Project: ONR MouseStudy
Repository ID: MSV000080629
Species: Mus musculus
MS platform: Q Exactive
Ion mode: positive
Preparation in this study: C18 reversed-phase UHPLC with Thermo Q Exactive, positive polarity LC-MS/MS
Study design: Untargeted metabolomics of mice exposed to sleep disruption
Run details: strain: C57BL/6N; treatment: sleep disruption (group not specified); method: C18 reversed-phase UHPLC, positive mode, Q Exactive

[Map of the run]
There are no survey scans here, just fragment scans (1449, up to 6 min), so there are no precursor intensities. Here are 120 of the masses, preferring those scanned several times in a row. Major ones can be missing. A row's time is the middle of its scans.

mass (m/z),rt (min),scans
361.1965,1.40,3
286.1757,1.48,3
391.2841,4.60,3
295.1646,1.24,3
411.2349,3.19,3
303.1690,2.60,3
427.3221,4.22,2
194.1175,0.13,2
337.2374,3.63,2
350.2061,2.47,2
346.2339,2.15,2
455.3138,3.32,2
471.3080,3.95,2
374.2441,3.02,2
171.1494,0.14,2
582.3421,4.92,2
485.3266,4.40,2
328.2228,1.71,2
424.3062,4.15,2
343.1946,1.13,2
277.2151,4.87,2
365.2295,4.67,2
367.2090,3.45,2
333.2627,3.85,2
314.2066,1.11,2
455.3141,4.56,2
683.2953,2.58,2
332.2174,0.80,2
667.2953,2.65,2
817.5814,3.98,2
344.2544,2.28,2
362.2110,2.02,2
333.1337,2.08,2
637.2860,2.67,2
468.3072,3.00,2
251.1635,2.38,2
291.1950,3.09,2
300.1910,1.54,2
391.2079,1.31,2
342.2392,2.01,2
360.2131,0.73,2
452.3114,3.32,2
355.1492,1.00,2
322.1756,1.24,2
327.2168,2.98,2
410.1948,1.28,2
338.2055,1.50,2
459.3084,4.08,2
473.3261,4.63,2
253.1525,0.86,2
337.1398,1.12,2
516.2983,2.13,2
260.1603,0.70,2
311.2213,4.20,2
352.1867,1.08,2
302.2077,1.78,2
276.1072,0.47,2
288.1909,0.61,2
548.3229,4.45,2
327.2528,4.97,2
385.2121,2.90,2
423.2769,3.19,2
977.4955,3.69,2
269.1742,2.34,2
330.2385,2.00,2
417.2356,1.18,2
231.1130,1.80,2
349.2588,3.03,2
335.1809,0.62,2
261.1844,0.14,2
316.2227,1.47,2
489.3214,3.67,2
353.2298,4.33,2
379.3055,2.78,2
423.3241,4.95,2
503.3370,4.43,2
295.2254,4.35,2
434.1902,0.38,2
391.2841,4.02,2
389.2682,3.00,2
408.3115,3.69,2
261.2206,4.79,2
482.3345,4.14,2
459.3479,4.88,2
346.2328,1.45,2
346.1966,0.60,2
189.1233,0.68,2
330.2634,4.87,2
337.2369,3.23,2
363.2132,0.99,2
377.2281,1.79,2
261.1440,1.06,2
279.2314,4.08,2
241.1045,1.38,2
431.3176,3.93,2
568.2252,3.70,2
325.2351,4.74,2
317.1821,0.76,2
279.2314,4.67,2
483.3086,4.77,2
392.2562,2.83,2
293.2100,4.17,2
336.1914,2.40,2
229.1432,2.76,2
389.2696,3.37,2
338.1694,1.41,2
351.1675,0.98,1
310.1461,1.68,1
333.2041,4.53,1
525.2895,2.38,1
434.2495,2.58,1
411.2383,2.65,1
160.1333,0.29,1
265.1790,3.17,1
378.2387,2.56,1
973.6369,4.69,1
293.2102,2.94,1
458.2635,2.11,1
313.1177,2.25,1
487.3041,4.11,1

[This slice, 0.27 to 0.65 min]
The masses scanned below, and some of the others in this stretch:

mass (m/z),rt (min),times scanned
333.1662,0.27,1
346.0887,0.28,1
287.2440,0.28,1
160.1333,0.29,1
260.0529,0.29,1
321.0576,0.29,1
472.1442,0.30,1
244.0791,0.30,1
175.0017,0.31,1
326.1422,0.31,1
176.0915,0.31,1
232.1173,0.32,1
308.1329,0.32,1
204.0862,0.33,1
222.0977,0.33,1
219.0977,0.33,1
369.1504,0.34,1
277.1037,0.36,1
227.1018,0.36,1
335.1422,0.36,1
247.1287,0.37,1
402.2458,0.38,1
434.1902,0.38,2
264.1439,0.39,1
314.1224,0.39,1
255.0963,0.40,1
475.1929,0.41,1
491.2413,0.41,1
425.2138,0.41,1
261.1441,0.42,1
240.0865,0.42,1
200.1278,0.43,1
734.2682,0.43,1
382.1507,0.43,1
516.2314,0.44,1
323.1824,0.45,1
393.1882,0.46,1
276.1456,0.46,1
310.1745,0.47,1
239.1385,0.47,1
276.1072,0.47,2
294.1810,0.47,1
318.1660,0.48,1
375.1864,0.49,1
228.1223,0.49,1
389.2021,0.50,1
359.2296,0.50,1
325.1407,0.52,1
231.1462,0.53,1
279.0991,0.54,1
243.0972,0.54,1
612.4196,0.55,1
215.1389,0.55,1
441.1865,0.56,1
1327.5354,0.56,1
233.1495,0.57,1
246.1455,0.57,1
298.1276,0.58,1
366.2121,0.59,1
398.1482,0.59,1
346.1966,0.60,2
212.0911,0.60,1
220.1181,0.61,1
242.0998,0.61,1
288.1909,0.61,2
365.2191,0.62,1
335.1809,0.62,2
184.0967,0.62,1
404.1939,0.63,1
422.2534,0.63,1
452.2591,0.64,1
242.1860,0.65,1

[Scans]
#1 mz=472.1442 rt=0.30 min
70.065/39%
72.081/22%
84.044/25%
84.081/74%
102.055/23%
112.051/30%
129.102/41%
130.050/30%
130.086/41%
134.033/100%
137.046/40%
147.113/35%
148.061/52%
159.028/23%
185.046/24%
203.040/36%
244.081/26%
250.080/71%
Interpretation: Ion C17H31KN5O4S2+, likely [M+K]+ of C17H31N5O4S2; structure open. Another ion of the same compound would help confirm this. Estimated probability 0.76.
Fragment ions: m/z 70.065 C4H8N+ | m/z 72.081 C4H10N+ | m/z 84.044 C4H6NO+ | m/z 84.081 C5H10N+ | m/z 102.055 C4H8NO2+ | m/z 112.051 C4H6N3O+ | m/z 130.086 C6H12NO2+ | m/z 147.113 C6H15N2O2+ | m/z 148.061 C5H10NO4+ | m/z 203.040 C11H9NOS+• | m/z 250.080 C7H16N5OS2+

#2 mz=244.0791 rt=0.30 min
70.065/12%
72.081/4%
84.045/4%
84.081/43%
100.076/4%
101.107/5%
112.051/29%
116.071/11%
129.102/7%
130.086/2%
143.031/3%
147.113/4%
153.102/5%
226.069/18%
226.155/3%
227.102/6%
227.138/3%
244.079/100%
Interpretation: Ion C8H15NNaO6+, likely [M+Na]+ of C8H15NO6; structure open. Estimated probability 0.86. Likely class: Organooxygen compounds.
Fragment ions: m/z 70.065 C4H8N+ | m/z 72.081 C4H10N+ | m/z 84.045 C4H6NO+ | m/z 84.081 C5H10N+ | m/z 100.076 C5H10NO+ | m/z 116.071 C5H10NO2+ | m/z 130.086 C6H12NO2+ | m/z 143.031 C4H8NaO4+ | m/z 226.069 C8H13NNaO5+ loss of H2O | m/z 244.079 C8H15NNaO6+ (precursor)
Possible structures for C8H15NO6 [M+Na]+ (probability): N-acetylglucosamine, CC(=O)NC1C(O)OC(CO)C(O)C1O (0.25) | CN(C=O)C1C(O)OC(CO)C(O)C1O (0.14) | N-Acetyl-D-Mannosamine, CC(=O)NC(C=O)C(O)C(O)C(O)CO (0.09) | other (0.52)

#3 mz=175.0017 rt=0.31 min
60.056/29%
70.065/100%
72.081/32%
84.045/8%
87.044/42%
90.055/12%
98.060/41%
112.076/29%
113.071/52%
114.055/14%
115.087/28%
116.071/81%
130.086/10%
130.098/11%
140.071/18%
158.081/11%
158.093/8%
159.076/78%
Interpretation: No confident formula. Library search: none.

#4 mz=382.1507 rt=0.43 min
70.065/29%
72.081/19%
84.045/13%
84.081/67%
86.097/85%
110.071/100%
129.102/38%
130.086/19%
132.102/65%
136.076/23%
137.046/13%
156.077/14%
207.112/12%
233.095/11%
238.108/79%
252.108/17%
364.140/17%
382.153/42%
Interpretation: Losses from the precursor: H2O to 364.140. Tentative formulas, best first: C19H20N5O4+ 0.60. If right, neutral C19H19N5O4, [M+H]+. Assuming C19H20N5O4+: peaks explained: 364.140 C19H18N5O3+, 252.108 C10H14N5O3+, 207.112 C11H15N2O2+, 156.077 C6H10N3O2+, 137.046 C5H5N4O+, 136.076 C8H10NO+, 130.086 C6H12NO2+, 110.071 C5H8N3+, 86.097 C5H12N+, 84.081 C5H10N+, 84.045 C4H6NO+, 72.081 C4H10N+, 70.065 C4H8N+. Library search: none.

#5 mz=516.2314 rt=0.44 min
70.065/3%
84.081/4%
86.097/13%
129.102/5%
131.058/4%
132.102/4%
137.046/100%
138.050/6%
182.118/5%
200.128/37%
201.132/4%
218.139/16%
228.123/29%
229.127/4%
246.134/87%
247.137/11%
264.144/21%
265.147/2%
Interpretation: Tentative composition C20H38NO14+. This scan alone may not settle the call. Estimated probability 0.58.
Fragment ions: m/z 86.097 C5H12N+ | m/z 182.118 C10H16NO2+ | m/z 200.128 C10H18NO3+ | m/z 218.139 C10H20NO4+ | m/z 228.123 C11H18NO4+ | m/z 246.134 C11H20NO5+ | m/z 264.144 C11H22NO6+

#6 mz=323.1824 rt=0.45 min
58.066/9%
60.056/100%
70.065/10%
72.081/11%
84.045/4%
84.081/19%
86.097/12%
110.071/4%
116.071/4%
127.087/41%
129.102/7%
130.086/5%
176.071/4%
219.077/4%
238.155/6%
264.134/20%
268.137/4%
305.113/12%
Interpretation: Low-mass fragments fit 130.086 C6H12NO2+, 86.097 C5H12N+, 84.081 C5H10N+, 72.081 C4H10N+, 70.065 C4H8N+, 58.066 C3H8N+. Possible markers: 84.081 (lysine or pipecolate immonium). No confident formula. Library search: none.

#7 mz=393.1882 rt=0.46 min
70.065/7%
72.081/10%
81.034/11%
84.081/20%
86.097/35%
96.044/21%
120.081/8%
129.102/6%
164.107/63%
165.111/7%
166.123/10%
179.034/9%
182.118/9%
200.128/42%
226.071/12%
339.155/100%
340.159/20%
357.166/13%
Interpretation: Ion C16H29N2O9+, likely [M+H]+ of C16H28N2O9; structure open. Estimated probability 0.76.
Fragment ions: m/z 70.065 C4H8N+ | m/z 72.081 C4H10N+ | m/z 81.034 C5H5O+ | m/z 84.081 C5H10N+ | m/z 86.097 C5H12N+ | m/z 96.044 C5H6NO+ | m/z 120.081 C8H10N+ | m/z 164.107 C10H14NO+ | m/z 166.123 C10H16NO+ | m/z 179.034 C9H7O4+ | m/z 182.118 C10H16NO2+ | m/z 200.128 C10H18NO3+ | m/z 339.155 C16H23N2O6+ loss of 3 H2O | m/z 357.166 C16H25N2O7+ loss of 2 H2O

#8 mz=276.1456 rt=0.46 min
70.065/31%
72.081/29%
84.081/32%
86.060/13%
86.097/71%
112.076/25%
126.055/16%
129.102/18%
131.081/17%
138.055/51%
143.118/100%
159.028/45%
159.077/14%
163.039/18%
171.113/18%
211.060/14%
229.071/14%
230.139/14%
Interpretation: Tentative composition C12H22NO6+. This scan alone may not settle the call. Estimated probability 0.81.
Fragment ions: m/z 70.065 C4H8N+ | m/z 72.081 C4H10N+ | m/z 84.081 C5H10N+ | m/z 86.060 C4H8NO+ | m/z 86.097 C5H12N+ | m/z 112.076 C6H10NO+ | m/z 126.055 C6H8NO2+ | m/z 138.055 C7H8NO2+ | m/z 159.028 C6H7O5+ | m/z 163.039 C9H7O3+ | m/z 230.139 C11H20NO4+ loss of CH2O2
Possible structures for C12H23NO7 [M+H-H2O]+ (probability): CC(C)CC(NC(C=O)C(O)C(O)C(O)CO)C(=O)O (0.18) | CC(C)CC(NCC(=O)C(O)C(O)C(O)CO)C(=O)O (0.04) | other (0.78)

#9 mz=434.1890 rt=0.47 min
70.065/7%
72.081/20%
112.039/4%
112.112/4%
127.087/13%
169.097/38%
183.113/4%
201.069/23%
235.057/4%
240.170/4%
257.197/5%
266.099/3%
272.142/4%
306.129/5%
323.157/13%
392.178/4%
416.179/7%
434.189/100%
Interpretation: Ion C17H32N5O4S2+, likely [M+H]+ of C17H31N5O4S2; structure open. Estimated probability 0.87. Likely class: Carboxylic acids and derivatives.
Fragment ions: m/z 70.065 C4H8N+ | m/z 72.081 C4H10N+ | m/z 112.039 C5H6NO2+ | m/z 112.112 C7H14N+ | m/z 127.087 C6H11N2O+ | m/z 169.097 C8H13N2O2+ | m/z 183.113 C9H15N2O2+ | m/z 240.170 C12H22N3O2+ | m/z 257.197 C12H25N4O2+ | m/z 266.099 C9H20N3O2S2+ | m/z 272.142 C12H22N3O2S+ | m/z 306.129 C12H24N3O2S2+ | m/z 323.157 C12H27N4O2S2+ | m/z 392.178 C15H30N5O3S2+ loss of C2H2O | m/z 416.179 C17H30N5O3S2+ loss of H2O | m/z 434.189 C17H32N5O4S2+ (precursor)

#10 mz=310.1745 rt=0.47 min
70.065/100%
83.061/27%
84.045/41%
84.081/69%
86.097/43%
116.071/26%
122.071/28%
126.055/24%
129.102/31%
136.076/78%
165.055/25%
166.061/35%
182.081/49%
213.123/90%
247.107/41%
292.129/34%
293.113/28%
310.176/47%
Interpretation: Tentatively Pro-Pro-Pro, O=C(O)C1CCCN1C(=O)C1CCCN1C(=O)C1CCCN1 or a related isomer (C15H23N3O4, [M+H]+). Estimated probability 0.70.
Fragment ions: m/z 70.065 C4H8N+ | m/z 83.061 C4H7N2+ | m/z 84.045 C4H6NO+ | m/z 84.081 C5H10N+ | m/z 86.097 C5H12N+ | m/z 116.071 C5H10NO2+ | m/z 122.071 C6H8N3+ | m/z 126.055 C6H8NO2+ | m/z 136.076 C8H10NO+ | m/z 165.055 C9H9O3+ | m/z 166.061 C7H8N3O2+ | m/z 182.081 C9H12NO3+ | m/z 213.123 C10H17N2O3+ loss of C5H7NO | m/z 247.107 C13H15N2O3+ | m/z 310.176 C15H24N3O4+ (precursor)

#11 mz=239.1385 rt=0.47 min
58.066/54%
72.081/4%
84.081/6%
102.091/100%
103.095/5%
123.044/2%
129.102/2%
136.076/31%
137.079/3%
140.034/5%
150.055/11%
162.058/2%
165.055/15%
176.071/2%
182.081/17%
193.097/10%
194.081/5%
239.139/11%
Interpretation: Ion C12H19N2O3+, likely [M+H]+ of C12H18N2O3; structure open. This scan alone may not settle the call. Estimated probability 0.83.
Fragment ions: m/z 58.066 C3H8N+ | m/z 84.081 C5H10N+ | m/z 102.091 C5H12NO+ | m/z 136.076 C8H10NO+ | m/z 140.034 C6H6NO3+ loss of C6H13N | m/z 150.055 C8H8NO2+ loss of C4H11NO | m/z 165.055 C9H9O3+ loss of C3H10N2 | m/z 182.081 C9H12NO3+ loss of C3H7N | m/z 193.097 C10H13N2O2+ loss of C2H6O | m/z 194.081 C10H12NO3+ loss of C2H7N | m/z 239.139 C12H19N2O3+ (precursor)
Possible structures for C12H18N2O3 [M+H]+ (probability): 1-(1,3-benzodioxol-5-ylamino)-3-(dimethylamino)propan-2-ol, CN(C)CC(O)CNc1ccc2c(c1)OCO2 (0.15) | other (0.85)

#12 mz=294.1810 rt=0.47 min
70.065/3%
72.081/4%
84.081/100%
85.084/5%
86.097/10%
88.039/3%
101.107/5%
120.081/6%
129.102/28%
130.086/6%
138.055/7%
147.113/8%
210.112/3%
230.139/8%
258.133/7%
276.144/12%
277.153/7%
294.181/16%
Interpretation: Tentatively Lysylphenylalanine, NCCCCC(N)C(=O)NC(Cc1ccccc1)C(=O)O or a related isomer (C15H23N3O3, [M+H]+). Estimated probability 0.69. Likely class: Carboxylic acids and derivatives.
Fragment ions: m/z 84.081 C5H10N+ | m/z 86.097 C5H12N+ | m/z 101.107 C5H13N2+ | m/z 120.081 C8H10N+ | m/z 130.086 C6H12NO2+ | m/z 138.055 C7H8NO2+ | m/z 147.113 C6H15N2O2+ | m/z 277.153 C15H21N2O3+ loss of NH3 | m/z 294.181 C15H24N3O3+ (precursor)

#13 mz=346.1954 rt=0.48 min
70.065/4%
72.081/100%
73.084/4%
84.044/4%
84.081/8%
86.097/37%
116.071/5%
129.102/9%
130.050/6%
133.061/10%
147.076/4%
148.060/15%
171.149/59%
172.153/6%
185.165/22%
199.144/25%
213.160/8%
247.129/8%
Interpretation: Tentatively Val-Val-Glu, CC(C)C(N)C(=O)NC(C(=O)NC(CCC(=O)O)C(=O)O)C(C)C or a related isomer (C15H27N3O6, [M+H]+). Estimated probability 0.51. Likely class: Polypeptides.
Fragment ions: m/z 70.065 C4H8N+ | m/z 72.081 C4H10N+ | m/z 84.081 C5H10N+ | m/z 86.097 C5H12N+ | m/z 116.071 C5H10NO2+ | m/z 130.050 C5H8NO3+ | m/z 133.061 C4H9N2O3+ | m/z 147.076 C5H11N2O3+ | m/z 148.060 C5H10NO4+ | m/z 171.149 C9H19N2O+ | m/z 185.165 C10H21N2O+ | m/z 199.144 C10H19N2O2+ | m/z 213.160 C11H21N2O2+ | m/z 247.129 C10H19N2O5+ loss of C5H9NO

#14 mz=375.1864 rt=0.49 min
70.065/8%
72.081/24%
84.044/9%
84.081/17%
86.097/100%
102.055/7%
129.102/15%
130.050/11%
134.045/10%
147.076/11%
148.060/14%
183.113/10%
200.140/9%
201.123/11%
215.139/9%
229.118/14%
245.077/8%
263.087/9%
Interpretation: Tentatively Ile-Glu-Asn, CCC(C)C(N)C(=O)NC(CCC(=O)O)C(=O)NC(CC(N)=O)C(=O)O or a related isomer (C15H26N4O7, [M+H]+). Estimated probability 0.50.
Fragment ions: m/z 70.065 C4H8N+ | m/z 72.081 C4H10N+ | m/z 84.044 C4H6NO+ | m/z 84.081 C5H10N+ | m/z 86.097 C5H12N+ | m/z 102.055 C4H8NO2+ | m/z 130.050 C5H8NO3+ | m/z 134.045 C4H8NO4+ | m/z 147.076 C5H11N2O3+ | m/z 148.060 C5H10NO4+ | m/z 183.113 C9H15N2O2+ | m/z 200.140 C9H18N3O2+ | m/z 201.123 C9H17N2O3+ | m/z 215.139 C10H19N2O3+ | m/z 229.118 C10H17N2O4+ | m/z 245.077 C9H13N2O6+ | m/z 263.087 C9H15N2O7+

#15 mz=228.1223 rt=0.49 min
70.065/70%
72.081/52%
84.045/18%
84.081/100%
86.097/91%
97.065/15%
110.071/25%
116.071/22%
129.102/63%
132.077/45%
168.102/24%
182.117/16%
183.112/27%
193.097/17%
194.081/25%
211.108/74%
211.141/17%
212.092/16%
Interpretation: Ion C11H18NO4+, likely [M+H]+ of C11H17NO4; structure open. Estimated probability 0.74.
Fragment ions: m/z 70.065 C4H8N+ | m/z 72.081 C4H10N+ | m/z 84.045 C4H6NO+ | m/z 84.081 C5H10N+ | m/z 86.097 C5H12N+ | m/z 97.065 C6H9O+ | m/z 116.071 C5H10NO2+ | m/z 168.102 C9H14NO2+ loss of C2H4O2 | m/z 182.117 C10H16NO2+ loss of CH2O2 | m/z 194.081 C10H12NO3+ | m/z 212.092 C10H14NO4+ loss of CH4

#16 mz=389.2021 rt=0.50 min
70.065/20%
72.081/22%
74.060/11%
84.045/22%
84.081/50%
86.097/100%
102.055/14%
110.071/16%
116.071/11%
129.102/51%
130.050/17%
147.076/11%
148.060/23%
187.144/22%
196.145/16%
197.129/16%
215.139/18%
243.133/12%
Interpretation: Tentative composition C16H29N4O7+. Another ion of the same compound would help confirm this. Estimated probability 0.57.
Fragment ions: m/z 70.065 C4H8N+ | m/z 72.081 C4H10N+ | m/z 74.060 C3H8NO+ | m/z 84.045 C4H6NO+ | m/z 84.081 C5H10N+ | m/z 86.097 C5H12N+ | m/z 102.055 C4H8NO2+ | m/z 110.071 C5H8N3+ | m/z 116.071 C5H10NO2+ | m/z 130.050 C5H8NO3+ | m/z 147.076 C5H11N2O3+ | m/z 148.060 C5H10NO4+ | m/z 187.144 C9H19N2O2+ | m/z 196.145 C10H18N3O+ | m/z 197.129 C10H17N2O2+ | m/z 215.139 C10H19N2O3+ | m/z 243.133 C11H19N2O4+

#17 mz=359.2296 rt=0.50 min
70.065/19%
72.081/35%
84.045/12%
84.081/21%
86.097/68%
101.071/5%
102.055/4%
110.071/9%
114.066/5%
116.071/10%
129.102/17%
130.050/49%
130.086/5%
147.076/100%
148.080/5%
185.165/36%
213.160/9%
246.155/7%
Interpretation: Ion C16H31N4O5+, likely [M+H]+ of C16H30N4O5; structure open. Estimated probability 0.96. Likely class: Polypeptides.
Fragment ions: m/z 70.065 C4H8N+ | m/z 72.081 C4H10N+ | m/z 84.045 C4H6NO+ | m/z 84.081 C5H10N+ | m/z 86.097 C5H12N+ | m/z 101.071 C4H9N2O+ | m/z 102.055 C4H8NO2+ | m/z 110.071 C5H8N3+ | m/z 114.066 C4H8N3O+ | m/z 116.071 C5H10NO2+ | m/z 130.050 C5H8NO3+ | m/z 130.086 C6H12NO2+ | m/z 147.076 C5H11N2O3+ | m/z 185.165 C10H21N2O+ | m/z 213.160 C11H21N2O2+
Possible structures for C16H30N4O5 [M+H]+ (probability): Val-Leu-Gln, CC(C)CC(NC(=O)C(N)C(C)C)C(=O)NC(CCC(N)=O)C(=O)O (0.21) | Val-Ile-Gln, CCC(C)C(NC(=O)C(N)C(C)C)C(=O)NC(CCC(N)=O)C(=O)O (0.12) | other (0.67)

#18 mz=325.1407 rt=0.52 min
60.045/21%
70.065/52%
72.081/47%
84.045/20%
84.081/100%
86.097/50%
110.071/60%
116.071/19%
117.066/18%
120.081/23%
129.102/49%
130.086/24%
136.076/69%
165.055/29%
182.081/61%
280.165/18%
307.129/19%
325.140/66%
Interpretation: Ion C15H21N2O6+, likely [M+H]+ of C15H20N2O6; structure open. Estimated probability 0.72.
Fragment ions: m/z 60.045 C2H6NO+ | m/z 70.065 C4H8N+ | m/z 72.081 C4H10N+ | m/z 84.045 C4H6NO+ | m/z 84.081 C5H10N+ | m/z 86.097 C5H12N+ | m/z 116.071 C5H10NO2+ | m/z 117.066 C4H9N2O2+ | m/z 120.081 C8H10N+ | m/z 130.086 C6H12NO2+ | m/z 136.076 C8H10NO+ | m/z 165.055 C9H9O3+ | m/z 182.081 C9H12NO3+ | m/z 307.129 C15H19N2O5+ loss of H2O | m/z 325.140 C15H21N2O6+ (precursor)

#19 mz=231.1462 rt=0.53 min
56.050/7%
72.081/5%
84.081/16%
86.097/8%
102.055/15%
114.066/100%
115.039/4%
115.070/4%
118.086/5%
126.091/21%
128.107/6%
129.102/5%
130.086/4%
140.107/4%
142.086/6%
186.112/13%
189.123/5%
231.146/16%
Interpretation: Ion C9H19N4O3+, likely [M+H]+ of C9H18N4O3; structure open. Estimated probability 0.90. Likely class: Carboxylic acids and derivatives. This scan alone may not settle the call.
Fragment ions: m/z 56.050 C3H6N+ | m/z 72.081 C4H10N+ | m/z 84.081 C5H10N+ | m/z 86.097 C5H12N+ | m/z 102.055 C4H8NO2+ | m/z 114.066 C4H8N3O+ | m/z 115.039 C5H7O3+ | m/z 118.086 C5H12NO2+ | m/z 126.091 C7H12NO+ | m/z 128.107 C7H14NO+ | m/z 142.086 C7H12NO2+ loss of C2H7N3O | m/z 189.123 C8H17N2O3+ loss of CH2N2 | m/z 231.146 C9H19N4O3+ (precursor)

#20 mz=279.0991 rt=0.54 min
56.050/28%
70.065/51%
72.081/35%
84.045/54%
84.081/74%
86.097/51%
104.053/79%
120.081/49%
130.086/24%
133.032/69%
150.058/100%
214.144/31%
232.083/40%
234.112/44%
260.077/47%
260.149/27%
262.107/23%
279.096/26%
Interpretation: Likely gamma-Glutamylmethionine, CSCCC(NC(=O)CCC(N)C(=O)O)C(=O)O (C10H18N2O5S, [M+H]+). Estimated probability 0.89.
Fragment ions: m/z 56.050 C3H6N+ | m/z 70.065 C4H8N+ | m/z 72.081 C4H10N+ | m/z 84.045 C4H6NO+ | m/z 84.081 C5H10N+ | m/z 86.097 C5H12N+ | m/z 104.053 C4H10NS+ | m/z 120.081 C8H10N+ | m/z 130.086 C6H12NO2+ | m/z 133.032 C5H9O2S+ from *C(CCSC)C(=O)O | m/z 150.058 C5H12NO2S+ from *NC(CCSC)C(=O)O
Possible structures for C10H18N2O5S [M+H]+ (probability): gamma-Glutamylmethionine, CSCCC(NC(=O)CCC(N)C(=O)O)C(=O)O (0.89) | other (0.11)

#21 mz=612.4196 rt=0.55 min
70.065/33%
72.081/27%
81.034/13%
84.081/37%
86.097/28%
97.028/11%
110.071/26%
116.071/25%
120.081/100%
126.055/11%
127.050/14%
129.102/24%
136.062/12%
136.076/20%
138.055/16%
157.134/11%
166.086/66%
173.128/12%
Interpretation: Low-mass fragments fit 127.050 C5H7N2O2+, 120.081 C8H10N+, 116.071 C5H10NO2+, 110.071 C5H8N3+, 86.097 C5H12N+, 84.081 C5H10N+, 81.034 C5H5O+, 72.081 C4H10N+, 70.065 C4H8N+. Possible markers: 120.081 (phenylalanine immonium), 110.071 (histidine immonium), 86.097 (leucine or isoleucine immonium). Tentative formulas, best first: C32H58N3O8+ 0.19. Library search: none.

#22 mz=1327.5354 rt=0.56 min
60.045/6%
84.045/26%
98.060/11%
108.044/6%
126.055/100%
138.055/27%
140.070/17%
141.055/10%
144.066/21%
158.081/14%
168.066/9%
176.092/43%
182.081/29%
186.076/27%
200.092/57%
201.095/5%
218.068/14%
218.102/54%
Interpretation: Low-mass fragments fit 168.066 C8H10NO3+, 158.081 C7H12NO3+, 144.066 C6H10NO3+, 138.055 C7H8NO2+, 108.044 C6H6NO+, 98.060 C5H8NO+, 84.045 C4H6NO+, 60.045 C2H6NO+. Possible markers: 84.045 (glutamate or glutamine fragment). No confident formula. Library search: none.

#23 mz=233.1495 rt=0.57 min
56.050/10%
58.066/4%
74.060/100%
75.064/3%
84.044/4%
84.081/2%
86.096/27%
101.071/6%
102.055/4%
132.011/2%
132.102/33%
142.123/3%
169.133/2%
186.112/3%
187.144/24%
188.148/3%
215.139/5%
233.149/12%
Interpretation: Ion C10H21N2O4+, likely [M+H]+ of C10H20N2O4; structure open. Estimated probability 0.98. Likely class: Carboxylic acids and derivatives.
Fragment ions: m/z 56.050 C3H6N+ | m/z 74.060 C3H8NO+ | m/z 86.096 C5H12N+ | m/z 101.071 C4H9N2O+ | m/z 132.102 C6H14NO2+ | m/z 187.144 C9H19N2O2+ loss of CH2O2 | m/z 215.139 C10H19N2O3+ loss of H2O | m/z 233.149 C10H21N2O4+ (precursor)

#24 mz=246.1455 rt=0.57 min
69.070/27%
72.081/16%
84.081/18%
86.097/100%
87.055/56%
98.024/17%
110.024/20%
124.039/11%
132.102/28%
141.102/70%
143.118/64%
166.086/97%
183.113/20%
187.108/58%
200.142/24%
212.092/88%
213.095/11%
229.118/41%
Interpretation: Tentatively Asn-Leu, CC(C)CC(NC(=O)C(N)CC(N)=O)C(=O)O or a related isomer (C10H19N3O4, [M+H]+). Estimated probability 0.52. Likely class: Carboxylic acids and derivatives.
Fragment ions: m/z 69.070 C5H9+ | m/z 72.081 C4H10N+ | m/z 84.081 C5H10N+ | m/z 86.097 C5H12N+ | m/z 87.055 C3H7N2O+ | m/z 98.024 C4H4NO2+ | m/z 110.024 C5H4NO2+ | m/z 124.039 C6H6NO2+ | m/z 132.102 C6H14NO2+ | m/z 141.102 C7H13N2O+ | m/z 143.118 C7H15N2O+ | m/z 166.086 C9H12NO2+ | m/z 183.113 C9H15N2O2+ loss of CH5NO2 | m/z 187.108 C8H15N2O3+ loss of C2H5NO | m/z 229.118 C10H17N2O4+ loss of NH3
Possible structures for C10H19N3O4 [M+H]+ (probability): Asn-Leu, CC(C)CC(NC(=O)C(N)CC(N)=O)C(=O)O (0.40) | Asparaginyl-Isoleucine, CCC(C)C(NC(=O)C(N)CC(N)=O)C(=O)O (0.05) | other (0.55)

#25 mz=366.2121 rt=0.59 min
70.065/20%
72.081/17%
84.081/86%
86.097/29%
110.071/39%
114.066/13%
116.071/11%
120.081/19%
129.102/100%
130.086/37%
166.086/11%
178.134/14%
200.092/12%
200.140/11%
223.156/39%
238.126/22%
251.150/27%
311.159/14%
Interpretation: Tentatively CC(C)CC(N)C(=O)NC(Cc1cnc[nH]1)C(=O)N1CCCC1C(=O)O or a related isomer (C17H27N5O4, [M+H]+). This scan alone may not settle the call. Estimated probability 0.51.
Fragment ions: m/z 70.065 C4H8N+ | m/z 72.081 C4H10N+ | m/z 84.081 C5H10N+ | m/z 86.097 C5H12N+ | m/z 110.071 C5H8N3+ | m/z 114.066 C4H8N3O+ | m/z 116.071 C5H10NO2+ | m/z 120.081 C8H10N+ | m/z 130.086 C6H12NO2+ | m/z 166.086 C9H12NO2+ | m/z 178.134 C10H16N3+ | m/z 200.092 C9H14NO4+ | m/z 200.140 C9H18N3O2+ | m/z 223.156 C11H19N4O+ | m/z 251.150 C12H19N4O2+ | m/z 311.159 C13H21N5O4+•
Possible structures for C17H27N5O4 [M+H]+ (probability): CC(C)CC(N)C(=O)NC(Cc1cnc[nH]1)C(=O)N1CCCC1C(=O)O (0.04) | CC(C)CC(NC(=O)C(N)Cc1cnc[nH]1)C(=O)N1CCCC1C(=O)O (0.03) | CCC(C)C(NC(=O)C(N)Cc1cnc[nH]1)C(=O)N1CCCC1C(=O)O (0.03) | other (0.90)

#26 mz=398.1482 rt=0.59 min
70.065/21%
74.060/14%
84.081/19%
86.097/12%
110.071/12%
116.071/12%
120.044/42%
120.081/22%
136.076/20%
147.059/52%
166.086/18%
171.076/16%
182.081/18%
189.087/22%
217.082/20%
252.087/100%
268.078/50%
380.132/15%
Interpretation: Low-mass fragments fit 171.076 C7H11N2O3+, 136.076 C8H10NO+, 120.081 C8H10N+, 116.071 C5H10NO2+, 86.097 C5H12N+, 84.081 C5H10N+, 74.060 C3H8NO+, 70.065 C4H8N+. Possible markers: 136.076 (tyrosine immonium), 120.081 (phenylalanine immonium), 84.081 (lysine or pipecolate immonium). No confident formula. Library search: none.

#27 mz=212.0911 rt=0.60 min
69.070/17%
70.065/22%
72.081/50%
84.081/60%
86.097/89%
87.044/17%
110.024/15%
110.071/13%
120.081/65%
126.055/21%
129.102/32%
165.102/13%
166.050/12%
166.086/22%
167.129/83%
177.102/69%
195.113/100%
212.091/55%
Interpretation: Composition C10H14NO4+; not identified further. This scan alone may not settle the call.

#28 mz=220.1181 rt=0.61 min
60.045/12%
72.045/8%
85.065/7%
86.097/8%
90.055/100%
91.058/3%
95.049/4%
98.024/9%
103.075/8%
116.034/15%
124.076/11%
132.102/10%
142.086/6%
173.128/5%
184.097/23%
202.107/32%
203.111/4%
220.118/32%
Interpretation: [M+H]+, C9H17NO5, CC(C)(CO)C(O)C(=O)NCCC(=O)O, pantothenic acid [level 2]. Belongs to Organooxygen compounds.
Fragment ions: m/z 72.045 C3H6NO+ | m/z 85.065 C5H9O+ | m/z 86.097 C5H12N+ | m/z 90.055 C3H8NO2+ | m/z 95.049 C6H7O+ | m/z 98.024 C4H4NO2+ | m/z 103.075 C5H11O2+ from *C(O)C(C)(C)CO | m/z 116.034 C4H6NO3+ from *C(=O)NCCC(=O)O | m/z 124.076 C7H10NO+ | m/z 142.086 C7H12NO2+ loss of C2H6O3 | m/z 184.097 C9H14NO3+ loss of 2 H2O | m/z 202.107 C9H16NO4+ loss of H2O | m/z 220.118 C9H18NO5+ (precursor)

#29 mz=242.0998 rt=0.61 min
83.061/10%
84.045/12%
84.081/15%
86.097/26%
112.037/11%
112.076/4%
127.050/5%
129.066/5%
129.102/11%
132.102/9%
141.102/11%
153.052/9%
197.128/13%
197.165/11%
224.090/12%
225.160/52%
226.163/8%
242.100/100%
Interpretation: Elutes with scan 28, and the two masses fit one molecule, C9H17NO5, as [M+H]+ there and [M+Na]+ here. So this ion is probably C9H17NNaO5+.

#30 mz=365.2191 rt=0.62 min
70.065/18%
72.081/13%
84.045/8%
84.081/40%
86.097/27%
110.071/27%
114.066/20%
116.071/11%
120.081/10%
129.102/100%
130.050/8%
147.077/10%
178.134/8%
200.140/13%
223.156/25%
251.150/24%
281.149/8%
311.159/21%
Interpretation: Ion C18H29N4O4+, likely [M+H]+ of C18H28N4O4; structure open. Estimated probability 0.94.
Fragment ions: m/z 70.065 C4H8N+ | m/z 72.081 C4H10N+ | m/z 84.045 C4H6NO+ | m/z 84.081 C5H10N+ | m/z 86.097 C5H12N+ | m/z 110.071 C5H8N3+ | m/z 114.066 C4H8N3O+ | m/z 116.071 C5H10NO2+ | m/z 120.081 C8H10N+ | m/z 130.050 C5H8NO3+ | m/z 147.077 C5H11N2O3+ | m/z 178.134 C10H16N3+ | m/z 200.140 C9H18N3O2+ | m/z 223.156 C11H19N4O+ | m/z 251.150 C12H19N4O2+ | m/z 281.149 C14H21N2O4+ loss of C4H8N2
Possible structures for C18H28N4O4 [M+H]+ (probability): Ala-Lys-Phe, CC(N)C(=O)NC(CCCCN)C(=O)NC(Cc1ccccc1)C(=O)O (0.05) | Lys-Ala-Phe, CC(NC(=O)C(N)CCCCN)C(=O)NC(Cc1ccccc1)C(=O)O (0.05) | Phe-Ala-Lys, CC(NC(=O)C(N)Cc1ccccc1)C(=O)NC(CCCCN)C(=O)O (0.04) | alanylphenylalanyllysine, CC(N)C(=O)NC(Cc1ccccc1)C(=O)NC(CCCCN)C(=O)O (0.03) | other (0.83)

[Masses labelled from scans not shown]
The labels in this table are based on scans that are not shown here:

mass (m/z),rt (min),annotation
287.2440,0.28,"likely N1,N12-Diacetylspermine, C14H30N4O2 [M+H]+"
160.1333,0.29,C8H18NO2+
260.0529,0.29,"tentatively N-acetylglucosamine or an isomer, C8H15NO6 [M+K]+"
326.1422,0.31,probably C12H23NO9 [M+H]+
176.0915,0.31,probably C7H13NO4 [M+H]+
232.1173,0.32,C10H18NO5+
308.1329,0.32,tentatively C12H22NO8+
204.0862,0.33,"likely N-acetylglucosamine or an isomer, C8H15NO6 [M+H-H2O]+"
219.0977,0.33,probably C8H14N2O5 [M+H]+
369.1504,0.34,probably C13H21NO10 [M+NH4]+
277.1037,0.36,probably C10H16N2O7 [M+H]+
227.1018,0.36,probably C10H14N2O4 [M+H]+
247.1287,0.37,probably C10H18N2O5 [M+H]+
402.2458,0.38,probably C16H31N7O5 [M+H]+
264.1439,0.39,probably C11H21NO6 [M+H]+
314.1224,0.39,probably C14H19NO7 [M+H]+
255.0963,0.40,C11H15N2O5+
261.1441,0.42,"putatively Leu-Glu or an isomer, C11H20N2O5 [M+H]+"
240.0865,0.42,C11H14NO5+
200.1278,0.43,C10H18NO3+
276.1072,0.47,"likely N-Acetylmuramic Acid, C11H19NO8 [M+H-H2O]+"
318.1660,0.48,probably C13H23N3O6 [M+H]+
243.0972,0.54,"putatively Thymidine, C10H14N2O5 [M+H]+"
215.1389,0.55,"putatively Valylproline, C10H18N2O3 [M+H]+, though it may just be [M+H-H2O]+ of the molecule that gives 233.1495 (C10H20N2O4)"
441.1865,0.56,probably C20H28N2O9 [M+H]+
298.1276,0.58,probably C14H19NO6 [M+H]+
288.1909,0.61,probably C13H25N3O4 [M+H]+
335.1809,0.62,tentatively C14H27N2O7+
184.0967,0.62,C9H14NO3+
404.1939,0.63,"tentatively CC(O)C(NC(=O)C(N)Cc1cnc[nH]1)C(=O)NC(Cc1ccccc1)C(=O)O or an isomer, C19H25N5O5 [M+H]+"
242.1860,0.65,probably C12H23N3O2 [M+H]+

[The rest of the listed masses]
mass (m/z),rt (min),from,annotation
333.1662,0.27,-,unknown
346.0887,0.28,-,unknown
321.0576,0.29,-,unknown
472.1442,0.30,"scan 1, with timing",probably [M+K]+ of the molecule that gives 434.1902 (C17H31N5O4S2)
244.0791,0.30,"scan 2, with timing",probably [M+Na]+ of the molecule that gives 260.0529 (tentatively N-acetylglucosamine or an isomer)
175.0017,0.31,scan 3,unknown
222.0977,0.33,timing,probably [M+H]+ of the molecule that gives 260.0529 (tentatively N-acetylglucosamine or an isomer)
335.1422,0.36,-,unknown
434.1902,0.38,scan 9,probably C17H31N5O4S2 [M+H]+
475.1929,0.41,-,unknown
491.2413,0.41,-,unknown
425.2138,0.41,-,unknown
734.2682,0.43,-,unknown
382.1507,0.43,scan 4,unknown
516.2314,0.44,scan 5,tentatively C20H38NO14+
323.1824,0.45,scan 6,unknown
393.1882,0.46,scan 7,probably C16H28N2O9 [M+H]+
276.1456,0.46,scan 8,tentatively C12H22NO6+
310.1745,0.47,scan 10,"tentatively Pro-Pro-Pro or an isomer, C15H23N3O4 [M+H]+"
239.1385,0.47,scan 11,probably C12H18N2O3 [M+H]+
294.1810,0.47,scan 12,"tentatively Lysylphenylalanine or an isomer, C15H23N3O3 [M+H]+"
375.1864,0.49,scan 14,"tentatively Ile-Glu-Asn or an isomer, C15H26N4O7 [M+H]+"
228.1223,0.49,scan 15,probably C11H17NO4 [M+H]+
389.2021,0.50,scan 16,tentatively C16H29N4O7+
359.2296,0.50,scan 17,probably C16H30N4O5 [M+H]+
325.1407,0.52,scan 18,probably C15H20N2O6 [M+H]+
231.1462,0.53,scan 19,probably C9H18N4O3 [M+H]+
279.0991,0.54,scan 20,"likely gamma-Glutamylmethionine, C10H18N2O5S [M+H]+"
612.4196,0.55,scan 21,unknown
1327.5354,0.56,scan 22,unknown
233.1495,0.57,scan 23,probably C10H20N2O4 [M+H]+
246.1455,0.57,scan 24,"tentatively Asn-Leu or an isomer, C10H19N3O4 [M+H]+"
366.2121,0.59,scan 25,"tentatively CC(C)CC(N)C(=O)NC(Cc1cnc[nH]1)C(=O)N1CCCC1C(=O)O or an isomer, C17H27N5O4 [M+H]+"
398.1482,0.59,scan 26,unknown
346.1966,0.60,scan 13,"tentatively Val-Val-Glu or an isomer, C15H27N3O6 [M+H]+"
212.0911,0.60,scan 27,probably C10H14NO4+
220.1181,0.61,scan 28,"putatively pantothenic acid, C9H17NO5 [M+H]+"
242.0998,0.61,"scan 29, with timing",probably [M+Na]+ of the molecule that gives 220.1181 (putatively pantothenic acid)
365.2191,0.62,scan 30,probably C18H28N4O4 [M+H]+
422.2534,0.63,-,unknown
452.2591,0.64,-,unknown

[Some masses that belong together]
- At 0.29 min, 3 masses probably come from one molecule, tentatively N-acetylglucosamine or an isomer (C8H15NO6): 260.0529 [M+K]+, 222.0977 [M+H]+ and 244.0791 [M+Na]+.
- At 0.38 min, 2 masses probably come from one molecule, C17H31N5O4S2: 434.1902 [M+H]+ and 472.1442 [M+K]+.
- At 0.61 min, 2 masses probably come from one molecule, putatively pantothenic acid (C9H17NO5): 220.1181 [M+H]+ and 242.0998 [M+Na]+.